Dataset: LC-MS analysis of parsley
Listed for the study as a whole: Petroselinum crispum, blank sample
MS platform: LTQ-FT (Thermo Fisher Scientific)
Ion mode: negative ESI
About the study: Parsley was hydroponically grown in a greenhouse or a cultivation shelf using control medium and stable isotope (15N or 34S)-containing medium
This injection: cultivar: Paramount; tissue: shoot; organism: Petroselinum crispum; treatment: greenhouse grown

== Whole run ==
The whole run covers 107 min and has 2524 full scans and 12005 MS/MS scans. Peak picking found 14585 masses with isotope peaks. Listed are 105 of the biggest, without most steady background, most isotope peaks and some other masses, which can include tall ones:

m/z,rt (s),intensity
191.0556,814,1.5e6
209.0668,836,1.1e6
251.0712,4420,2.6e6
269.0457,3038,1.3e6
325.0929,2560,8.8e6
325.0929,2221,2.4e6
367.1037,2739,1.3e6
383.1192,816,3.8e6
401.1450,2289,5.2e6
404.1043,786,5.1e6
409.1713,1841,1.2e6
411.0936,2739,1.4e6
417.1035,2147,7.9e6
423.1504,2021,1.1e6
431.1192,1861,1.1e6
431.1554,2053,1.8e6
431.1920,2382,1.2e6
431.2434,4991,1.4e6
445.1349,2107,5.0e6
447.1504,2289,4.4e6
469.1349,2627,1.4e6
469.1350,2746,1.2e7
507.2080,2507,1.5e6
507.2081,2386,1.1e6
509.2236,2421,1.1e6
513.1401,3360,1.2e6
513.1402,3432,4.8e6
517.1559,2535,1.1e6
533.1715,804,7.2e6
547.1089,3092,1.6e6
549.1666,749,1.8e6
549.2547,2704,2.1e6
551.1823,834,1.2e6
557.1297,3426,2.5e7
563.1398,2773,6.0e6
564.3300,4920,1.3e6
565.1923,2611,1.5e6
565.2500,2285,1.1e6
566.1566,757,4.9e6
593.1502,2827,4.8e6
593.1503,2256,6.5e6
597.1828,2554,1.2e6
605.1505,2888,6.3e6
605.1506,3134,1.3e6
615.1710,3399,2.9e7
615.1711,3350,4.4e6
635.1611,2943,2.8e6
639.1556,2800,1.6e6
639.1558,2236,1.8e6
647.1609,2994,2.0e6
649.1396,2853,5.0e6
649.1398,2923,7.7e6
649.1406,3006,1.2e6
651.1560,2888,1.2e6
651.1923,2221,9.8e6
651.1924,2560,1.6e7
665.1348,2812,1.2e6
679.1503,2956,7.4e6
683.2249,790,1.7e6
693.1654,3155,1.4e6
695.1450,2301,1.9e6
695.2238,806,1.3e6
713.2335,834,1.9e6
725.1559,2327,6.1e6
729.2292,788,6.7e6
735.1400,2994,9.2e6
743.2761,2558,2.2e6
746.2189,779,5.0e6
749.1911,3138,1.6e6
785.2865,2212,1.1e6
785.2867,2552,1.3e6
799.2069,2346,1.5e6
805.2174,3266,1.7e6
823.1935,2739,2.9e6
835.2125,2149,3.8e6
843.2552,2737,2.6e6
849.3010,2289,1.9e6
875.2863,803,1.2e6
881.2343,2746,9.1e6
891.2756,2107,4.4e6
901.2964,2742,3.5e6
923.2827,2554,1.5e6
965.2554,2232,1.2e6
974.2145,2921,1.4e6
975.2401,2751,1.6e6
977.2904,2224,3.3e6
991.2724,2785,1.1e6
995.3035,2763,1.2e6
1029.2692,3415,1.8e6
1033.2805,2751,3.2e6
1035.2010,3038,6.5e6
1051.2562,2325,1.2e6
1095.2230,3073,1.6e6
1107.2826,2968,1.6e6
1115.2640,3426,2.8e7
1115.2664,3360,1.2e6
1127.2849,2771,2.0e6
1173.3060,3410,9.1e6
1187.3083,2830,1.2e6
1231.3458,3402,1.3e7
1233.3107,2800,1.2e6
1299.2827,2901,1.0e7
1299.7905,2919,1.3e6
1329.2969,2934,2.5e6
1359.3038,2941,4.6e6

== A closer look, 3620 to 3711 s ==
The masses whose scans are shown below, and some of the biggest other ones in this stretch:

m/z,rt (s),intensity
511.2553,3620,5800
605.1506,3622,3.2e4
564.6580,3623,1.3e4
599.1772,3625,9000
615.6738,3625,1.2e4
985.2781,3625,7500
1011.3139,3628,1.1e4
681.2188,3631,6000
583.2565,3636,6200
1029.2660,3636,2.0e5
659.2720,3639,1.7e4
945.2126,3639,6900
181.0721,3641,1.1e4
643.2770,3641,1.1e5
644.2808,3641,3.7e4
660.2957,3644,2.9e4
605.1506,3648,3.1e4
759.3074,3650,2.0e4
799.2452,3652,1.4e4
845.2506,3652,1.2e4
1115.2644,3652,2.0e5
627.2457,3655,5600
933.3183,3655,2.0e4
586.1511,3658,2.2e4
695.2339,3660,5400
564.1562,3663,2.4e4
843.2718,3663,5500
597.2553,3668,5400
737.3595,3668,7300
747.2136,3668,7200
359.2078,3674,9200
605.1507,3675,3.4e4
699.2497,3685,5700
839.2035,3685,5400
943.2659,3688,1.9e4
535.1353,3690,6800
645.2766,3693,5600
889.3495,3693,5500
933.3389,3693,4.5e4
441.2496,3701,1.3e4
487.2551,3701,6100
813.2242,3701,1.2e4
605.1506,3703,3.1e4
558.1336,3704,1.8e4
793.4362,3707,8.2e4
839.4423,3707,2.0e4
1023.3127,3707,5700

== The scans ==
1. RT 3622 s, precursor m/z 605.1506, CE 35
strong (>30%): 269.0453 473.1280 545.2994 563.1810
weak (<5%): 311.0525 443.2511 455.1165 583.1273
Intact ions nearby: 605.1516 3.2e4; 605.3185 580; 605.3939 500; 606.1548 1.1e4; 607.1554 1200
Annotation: Ion formula probably C28H29O15-. Confidence 0.65.
Peak assignments: 473.1280: C20H25O13-; 269.0453: C15H9O5-
Chance of each structure for C28H30O15 [M-H]-: CC(=O)OCC1OC(Oc2cc3c(c(O)c2C)C(=O)c2ccc(O)cc2C3=O)C(OC2OCC(O)C(O)C2O)C(O)C1O, p=19%; CC(=O)Oc1cc(OC2OC(CO)C(OC3OCC(O)(CO)C3O)C(O)C2O)cc2oc(-c3ccc(O)cc3)cc(=O)c12, p=5%; CC(=O)OC1C(Oc2cc(O)c3c(=O)cc(-c4ccc(O)cc4)oc3c2)OC(COC2OCC(O)(CO)C2O)C(O)C1O, p=5%; 6''-Acetylapiin, CC(=O)OCC1OC(Oc2cc(O)c3c(=O)cc(-c4ccc(O)cc4)oc3c2)C(OC2OCC(O)(CO)C2O)C(O)C1O, p=4%; not listed, p=67%

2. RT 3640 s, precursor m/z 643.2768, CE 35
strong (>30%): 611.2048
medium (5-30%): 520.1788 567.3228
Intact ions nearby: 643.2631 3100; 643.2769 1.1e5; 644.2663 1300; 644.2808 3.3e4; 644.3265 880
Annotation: Ion formula probably C35H39N4O8-. This scan alone may not settle the call. Some main peaks are unassigned, so the spectrum may be mixed.

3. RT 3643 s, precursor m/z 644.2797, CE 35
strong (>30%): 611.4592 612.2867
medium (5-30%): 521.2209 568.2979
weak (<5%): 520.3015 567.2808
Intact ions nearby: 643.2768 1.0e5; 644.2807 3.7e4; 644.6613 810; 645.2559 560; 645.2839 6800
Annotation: Ion formula probably C35H39N4O8-. The selected precursor is its M+1 isotope peak.

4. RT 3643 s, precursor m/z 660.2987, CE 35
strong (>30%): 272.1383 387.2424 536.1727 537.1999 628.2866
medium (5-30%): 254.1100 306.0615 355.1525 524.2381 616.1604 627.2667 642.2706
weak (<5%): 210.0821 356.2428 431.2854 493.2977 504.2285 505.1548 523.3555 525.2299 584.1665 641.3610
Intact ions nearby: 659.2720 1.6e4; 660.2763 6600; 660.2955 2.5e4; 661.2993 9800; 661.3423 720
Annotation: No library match. Formula candidates: C30H50N3O9S2- 0.11.

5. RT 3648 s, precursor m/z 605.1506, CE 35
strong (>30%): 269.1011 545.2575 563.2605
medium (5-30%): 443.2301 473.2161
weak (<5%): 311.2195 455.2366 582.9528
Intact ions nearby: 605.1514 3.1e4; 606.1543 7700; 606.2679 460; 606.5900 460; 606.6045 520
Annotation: The ion is C28H29O15-. This scan alone may not settle the call. Some main peaks are unassigned, so the spectrum may be mixed.

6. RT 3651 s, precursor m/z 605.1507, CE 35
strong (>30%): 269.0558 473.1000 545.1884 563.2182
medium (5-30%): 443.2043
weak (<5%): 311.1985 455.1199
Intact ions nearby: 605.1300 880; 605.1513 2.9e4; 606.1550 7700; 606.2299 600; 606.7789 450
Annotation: The ion is C28H29O15-. This scan alone may not settle the call. Some main peaks are unassigned, so the spectrum may be mixed.

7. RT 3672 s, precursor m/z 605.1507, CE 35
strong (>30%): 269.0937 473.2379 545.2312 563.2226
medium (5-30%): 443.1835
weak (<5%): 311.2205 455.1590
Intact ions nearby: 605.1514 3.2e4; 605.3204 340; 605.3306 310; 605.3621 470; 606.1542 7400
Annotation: The ion is C28H29O15-. This scan alone may not settle the call. Some main peaks are unassigned, so the spectrum may be mixed.

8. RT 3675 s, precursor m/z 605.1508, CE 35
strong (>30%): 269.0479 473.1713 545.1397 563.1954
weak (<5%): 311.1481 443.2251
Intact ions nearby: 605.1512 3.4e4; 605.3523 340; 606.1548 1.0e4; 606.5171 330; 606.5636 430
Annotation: The ion is C28H29O15-. This scan alone may not settle the call. Some main peaks are unassigned, so the spectrum may be mixed.

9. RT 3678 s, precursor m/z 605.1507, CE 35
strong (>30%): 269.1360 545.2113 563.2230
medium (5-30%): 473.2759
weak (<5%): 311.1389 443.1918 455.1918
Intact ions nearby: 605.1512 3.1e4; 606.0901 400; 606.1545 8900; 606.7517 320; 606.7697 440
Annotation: The ion is C28H29O15-. This scan alone may not settle the call. Some main peaks are unassigned, so the spectrum may be mixed.

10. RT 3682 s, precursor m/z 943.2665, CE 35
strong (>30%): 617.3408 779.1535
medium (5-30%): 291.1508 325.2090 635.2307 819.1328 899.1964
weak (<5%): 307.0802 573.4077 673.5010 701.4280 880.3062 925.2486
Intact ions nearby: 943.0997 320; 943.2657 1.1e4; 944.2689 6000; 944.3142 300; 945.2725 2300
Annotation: Ion formula probably C48H47O20-. This scan alone may not settle the call.

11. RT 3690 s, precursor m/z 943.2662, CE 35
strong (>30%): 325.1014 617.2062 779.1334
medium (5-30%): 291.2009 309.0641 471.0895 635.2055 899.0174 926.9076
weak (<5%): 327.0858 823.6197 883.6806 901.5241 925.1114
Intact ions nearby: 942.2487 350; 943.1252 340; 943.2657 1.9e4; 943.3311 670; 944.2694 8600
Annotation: Ion formula probably C48H47O20-. This scan alone may not settle the call. Some main peaks are unassigned, so the spectrum may be mixed.

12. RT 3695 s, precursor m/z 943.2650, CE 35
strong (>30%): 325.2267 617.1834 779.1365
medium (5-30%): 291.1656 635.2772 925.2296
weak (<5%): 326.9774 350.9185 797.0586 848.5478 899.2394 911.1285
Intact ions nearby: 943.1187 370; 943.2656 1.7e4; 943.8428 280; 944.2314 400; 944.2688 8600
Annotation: Ion formula probably C48H47O20-. This scan alone may not settle the call. Some main peaks are unassigned, so the spectrum may be mixed.

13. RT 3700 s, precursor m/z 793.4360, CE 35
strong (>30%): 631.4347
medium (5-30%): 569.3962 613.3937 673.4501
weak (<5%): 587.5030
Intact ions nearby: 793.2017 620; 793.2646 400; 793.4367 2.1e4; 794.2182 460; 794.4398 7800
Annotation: Tentatively Wedelin, CC1(C)CCC2(C(=O)OC3OC(CO)C(O)C(O)C3O)CCC3(C)C(=CCC4C5(C)CCC(OC6OC(C(=O)O)C(O)C(O)C6O)C(C)(C)C5CCC43C)C2C1 or a related isomer (C42H66O14, [M-H]-). This scan alone may not settle the call. Confidence 0.56.
Peak assignments: 613.3937: C33H57O10-
Chance of each structure for C42H66O14 [M-H]-: Wedelin, CC1(C)CCC2(C(=O)OC3OC(CO)C(O)C(O)C3O)CCC3(C)C(=CCC4C5(C)CCC(OC6OC(C(=O)O)C(O)C(O)C6O)C(C)(C)C5CCC43C)C2C1, p=14%; not listed, p=86%

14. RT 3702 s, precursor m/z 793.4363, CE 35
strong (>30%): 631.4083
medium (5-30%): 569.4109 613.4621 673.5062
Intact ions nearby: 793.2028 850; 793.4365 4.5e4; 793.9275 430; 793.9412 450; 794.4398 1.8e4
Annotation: Tentatively Wedelin, CC1(C)CCC2(C(=O)OC3OC(CO)C(O)C(O)C3O)CCC3(C)C(=CCC4C5(C)CCC(OC6OC(C(=O)O)C(O)C(O)C6O)C(C)(C)C5CCC43C)C2C1 or a related isomer (C42H66O14, [M-H]-). This scan alone may not settle the call. Confidence 0.56.
Peak assignments: 631.4083: C33H59O11-
Chance of each structure for C42H66O14 [M-H]-: Wedelin, CC1(C)CCC2(C(=O)OC3OC(CO)C(O)C(O)C3O)CCC3(C)C(=CCC4C5(C)CCC(OC6OC(C(=O)O)C(O)C(O)C6O)C(C)(C)C5CCC43C)C2C1, p=14%; not listed, p=86%

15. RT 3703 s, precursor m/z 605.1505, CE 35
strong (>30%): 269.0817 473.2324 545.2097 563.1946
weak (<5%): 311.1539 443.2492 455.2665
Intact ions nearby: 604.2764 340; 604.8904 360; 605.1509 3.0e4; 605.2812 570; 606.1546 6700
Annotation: Ion formula probably C28H29O15-. This scan alone may not settle the call. Some main peaks are unassigned, so the spectrum may be mixed.

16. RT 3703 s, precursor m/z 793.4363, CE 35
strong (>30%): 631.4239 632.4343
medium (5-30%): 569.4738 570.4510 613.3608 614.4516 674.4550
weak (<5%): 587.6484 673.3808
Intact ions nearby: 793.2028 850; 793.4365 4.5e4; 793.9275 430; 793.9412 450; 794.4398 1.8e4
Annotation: The ion is C42H65O14-. This scan alone may not settle the call.

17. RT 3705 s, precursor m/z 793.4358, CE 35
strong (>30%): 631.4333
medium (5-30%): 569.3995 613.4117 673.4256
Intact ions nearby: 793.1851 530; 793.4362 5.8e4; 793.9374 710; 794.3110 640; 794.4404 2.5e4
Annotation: The ion is C42H65O14-. This scan alone may not settle the call.

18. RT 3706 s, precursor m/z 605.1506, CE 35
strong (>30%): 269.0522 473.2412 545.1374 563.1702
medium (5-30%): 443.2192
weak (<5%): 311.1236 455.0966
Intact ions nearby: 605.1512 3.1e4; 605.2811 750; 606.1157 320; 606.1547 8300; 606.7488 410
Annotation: Ion formula probably C28H29O15-. This scan alone may not settle the call. Some main peaks are unassigned, so the spectrum may be mixed.

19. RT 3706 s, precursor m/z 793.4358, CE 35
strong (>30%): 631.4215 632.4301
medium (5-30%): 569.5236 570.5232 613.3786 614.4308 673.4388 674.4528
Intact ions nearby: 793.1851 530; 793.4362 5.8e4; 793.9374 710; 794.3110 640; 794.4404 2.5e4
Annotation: Tentatively Wedelin, CC1(C)CCC2(C(=O)OC3OC(CO)C(O)C(O)C3O)CCC3(C)C(=CCC4C5(C)CCC(OC6OC(C(=O)O)C(O)C(O)C6O)C(C)(C)C5CCC43C)C2C1 or a related isomer (C42H66O14, [M-H]-). This scan alone may not settle the call. Confidence 0.67.
Peak assignments: 632.4301: C37H60O8-•; 631.4215: C37H59O8-; 613.3786: C29H57O13-
Chance of each structure for C42H66O14 [M-H]-: Wedelin, CC1(C)CCC2(C(=O)OC3OC(CO)C(O)C(O)C3O)CCC3(C)C(=CCC4C5(C)CCC(OC6OC(C(=O)O)C(O)C(O)C6O)C(C)(C)C5CCC43C)C2C1, p=14%; not listed, p=86%

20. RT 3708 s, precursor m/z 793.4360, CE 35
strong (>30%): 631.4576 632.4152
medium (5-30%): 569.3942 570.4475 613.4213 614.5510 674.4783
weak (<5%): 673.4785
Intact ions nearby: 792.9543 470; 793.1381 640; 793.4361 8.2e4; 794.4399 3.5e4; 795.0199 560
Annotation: Tentatively Wedelin, CC1(C)CCC2(C(=O)OC3OC(CO)C(O)C(O)C3O)CCC3(C)C(=CCC4C5(C)CCC(OC6OC(C(=O)O)C(O)C(O)C6O)C(C)(C)C5CCC43C)C2C1 or a related isomer (C42H66O14, [M-H]-). This scan alone may not settle the call. Confidence 0.67.
Peak assignments: 632.4152: C33H60O11-•; 631.4576: C38H63O7-
Chance of each structure for C42H66O14 [M-H]-: Wedelin, CC1(C)CCC2(C(=O)OC3OC(CO)C(O)C(O)C3O)CCC3(C)C(=CCC4C5(C)CCC(OC6OC(C(=O)O)C(O)C(O)C6O)C(C)(C)C5CCC43C)C2C1, p=14%; not listed, p=86%

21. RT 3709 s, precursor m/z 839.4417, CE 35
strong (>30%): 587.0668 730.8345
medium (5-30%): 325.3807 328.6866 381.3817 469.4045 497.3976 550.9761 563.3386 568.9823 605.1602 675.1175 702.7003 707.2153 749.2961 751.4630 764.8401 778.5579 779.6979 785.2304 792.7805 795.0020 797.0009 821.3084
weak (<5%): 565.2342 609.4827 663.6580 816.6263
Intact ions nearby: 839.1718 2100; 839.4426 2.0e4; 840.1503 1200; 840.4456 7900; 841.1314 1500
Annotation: Appears at about the same time as scan 13, and together they fit one molecule, C42H66O14, as [M-H]- there and [M+HCOO]- here. So this ion is probably C43H67O16-.

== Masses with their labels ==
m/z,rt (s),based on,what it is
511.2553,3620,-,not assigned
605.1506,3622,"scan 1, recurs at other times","tentatively C28H29O15- (perhaps background, or a peak's tail)"
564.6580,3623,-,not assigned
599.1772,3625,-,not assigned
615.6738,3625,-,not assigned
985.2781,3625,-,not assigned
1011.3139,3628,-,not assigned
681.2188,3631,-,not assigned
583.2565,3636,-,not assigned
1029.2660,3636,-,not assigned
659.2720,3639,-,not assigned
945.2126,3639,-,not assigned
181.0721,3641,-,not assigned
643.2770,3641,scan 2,tentatively C35H39N4O8- (the spectrum may be mixed)
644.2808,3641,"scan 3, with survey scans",probably an isotope peak of 643.2770
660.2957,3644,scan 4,not assigned
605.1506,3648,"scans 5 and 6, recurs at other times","probably C28H29O15- (the spectrum may be mixed) (perhaps background, or a peak's tail)"
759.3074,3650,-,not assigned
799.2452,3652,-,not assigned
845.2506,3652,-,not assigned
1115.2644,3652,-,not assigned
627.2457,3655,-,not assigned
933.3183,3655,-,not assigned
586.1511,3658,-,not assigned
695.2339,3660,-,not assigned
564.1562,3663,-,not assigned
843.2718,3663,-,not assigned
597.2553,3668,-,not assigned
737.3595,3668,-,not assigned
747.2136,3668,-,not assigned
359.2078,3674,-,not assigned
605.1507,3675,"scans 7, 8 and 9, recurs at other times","probably C28H29O15- (the spectrum may be mixed) (perhaps background, or a peak's tail)"
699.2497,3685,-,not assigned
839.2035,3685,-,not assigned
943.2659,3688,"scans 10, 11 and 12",tentatively C48H47O20-
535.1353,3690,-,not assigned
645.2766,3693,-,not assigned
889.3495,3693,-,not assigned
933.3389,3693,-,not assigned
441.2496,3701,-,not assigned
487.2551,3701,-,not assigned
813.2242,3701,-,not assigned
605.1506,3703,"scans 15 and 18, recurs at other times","tentatively C28H29O15- (the spectrum may be mixed) (perhaps background, or a peak's tail)"
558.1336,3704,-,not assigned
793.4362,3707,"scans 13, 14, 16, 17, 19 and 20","tentatively Wedelin or an isomer, C42H66O14 [M-H]-"
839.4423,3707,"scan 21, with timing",probably [M+HCOO]- of the molecule that gives 793.4362 (tentatively Wedelin or an isomer)
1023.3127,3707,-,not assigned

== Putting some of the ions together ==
- At 3707 s, 2 masses probably come from one molecule, tentatively Wedelin or an isomer (C42H66O14): 793.4362 [M-H]- and 839.4423 [M+HCOO]-.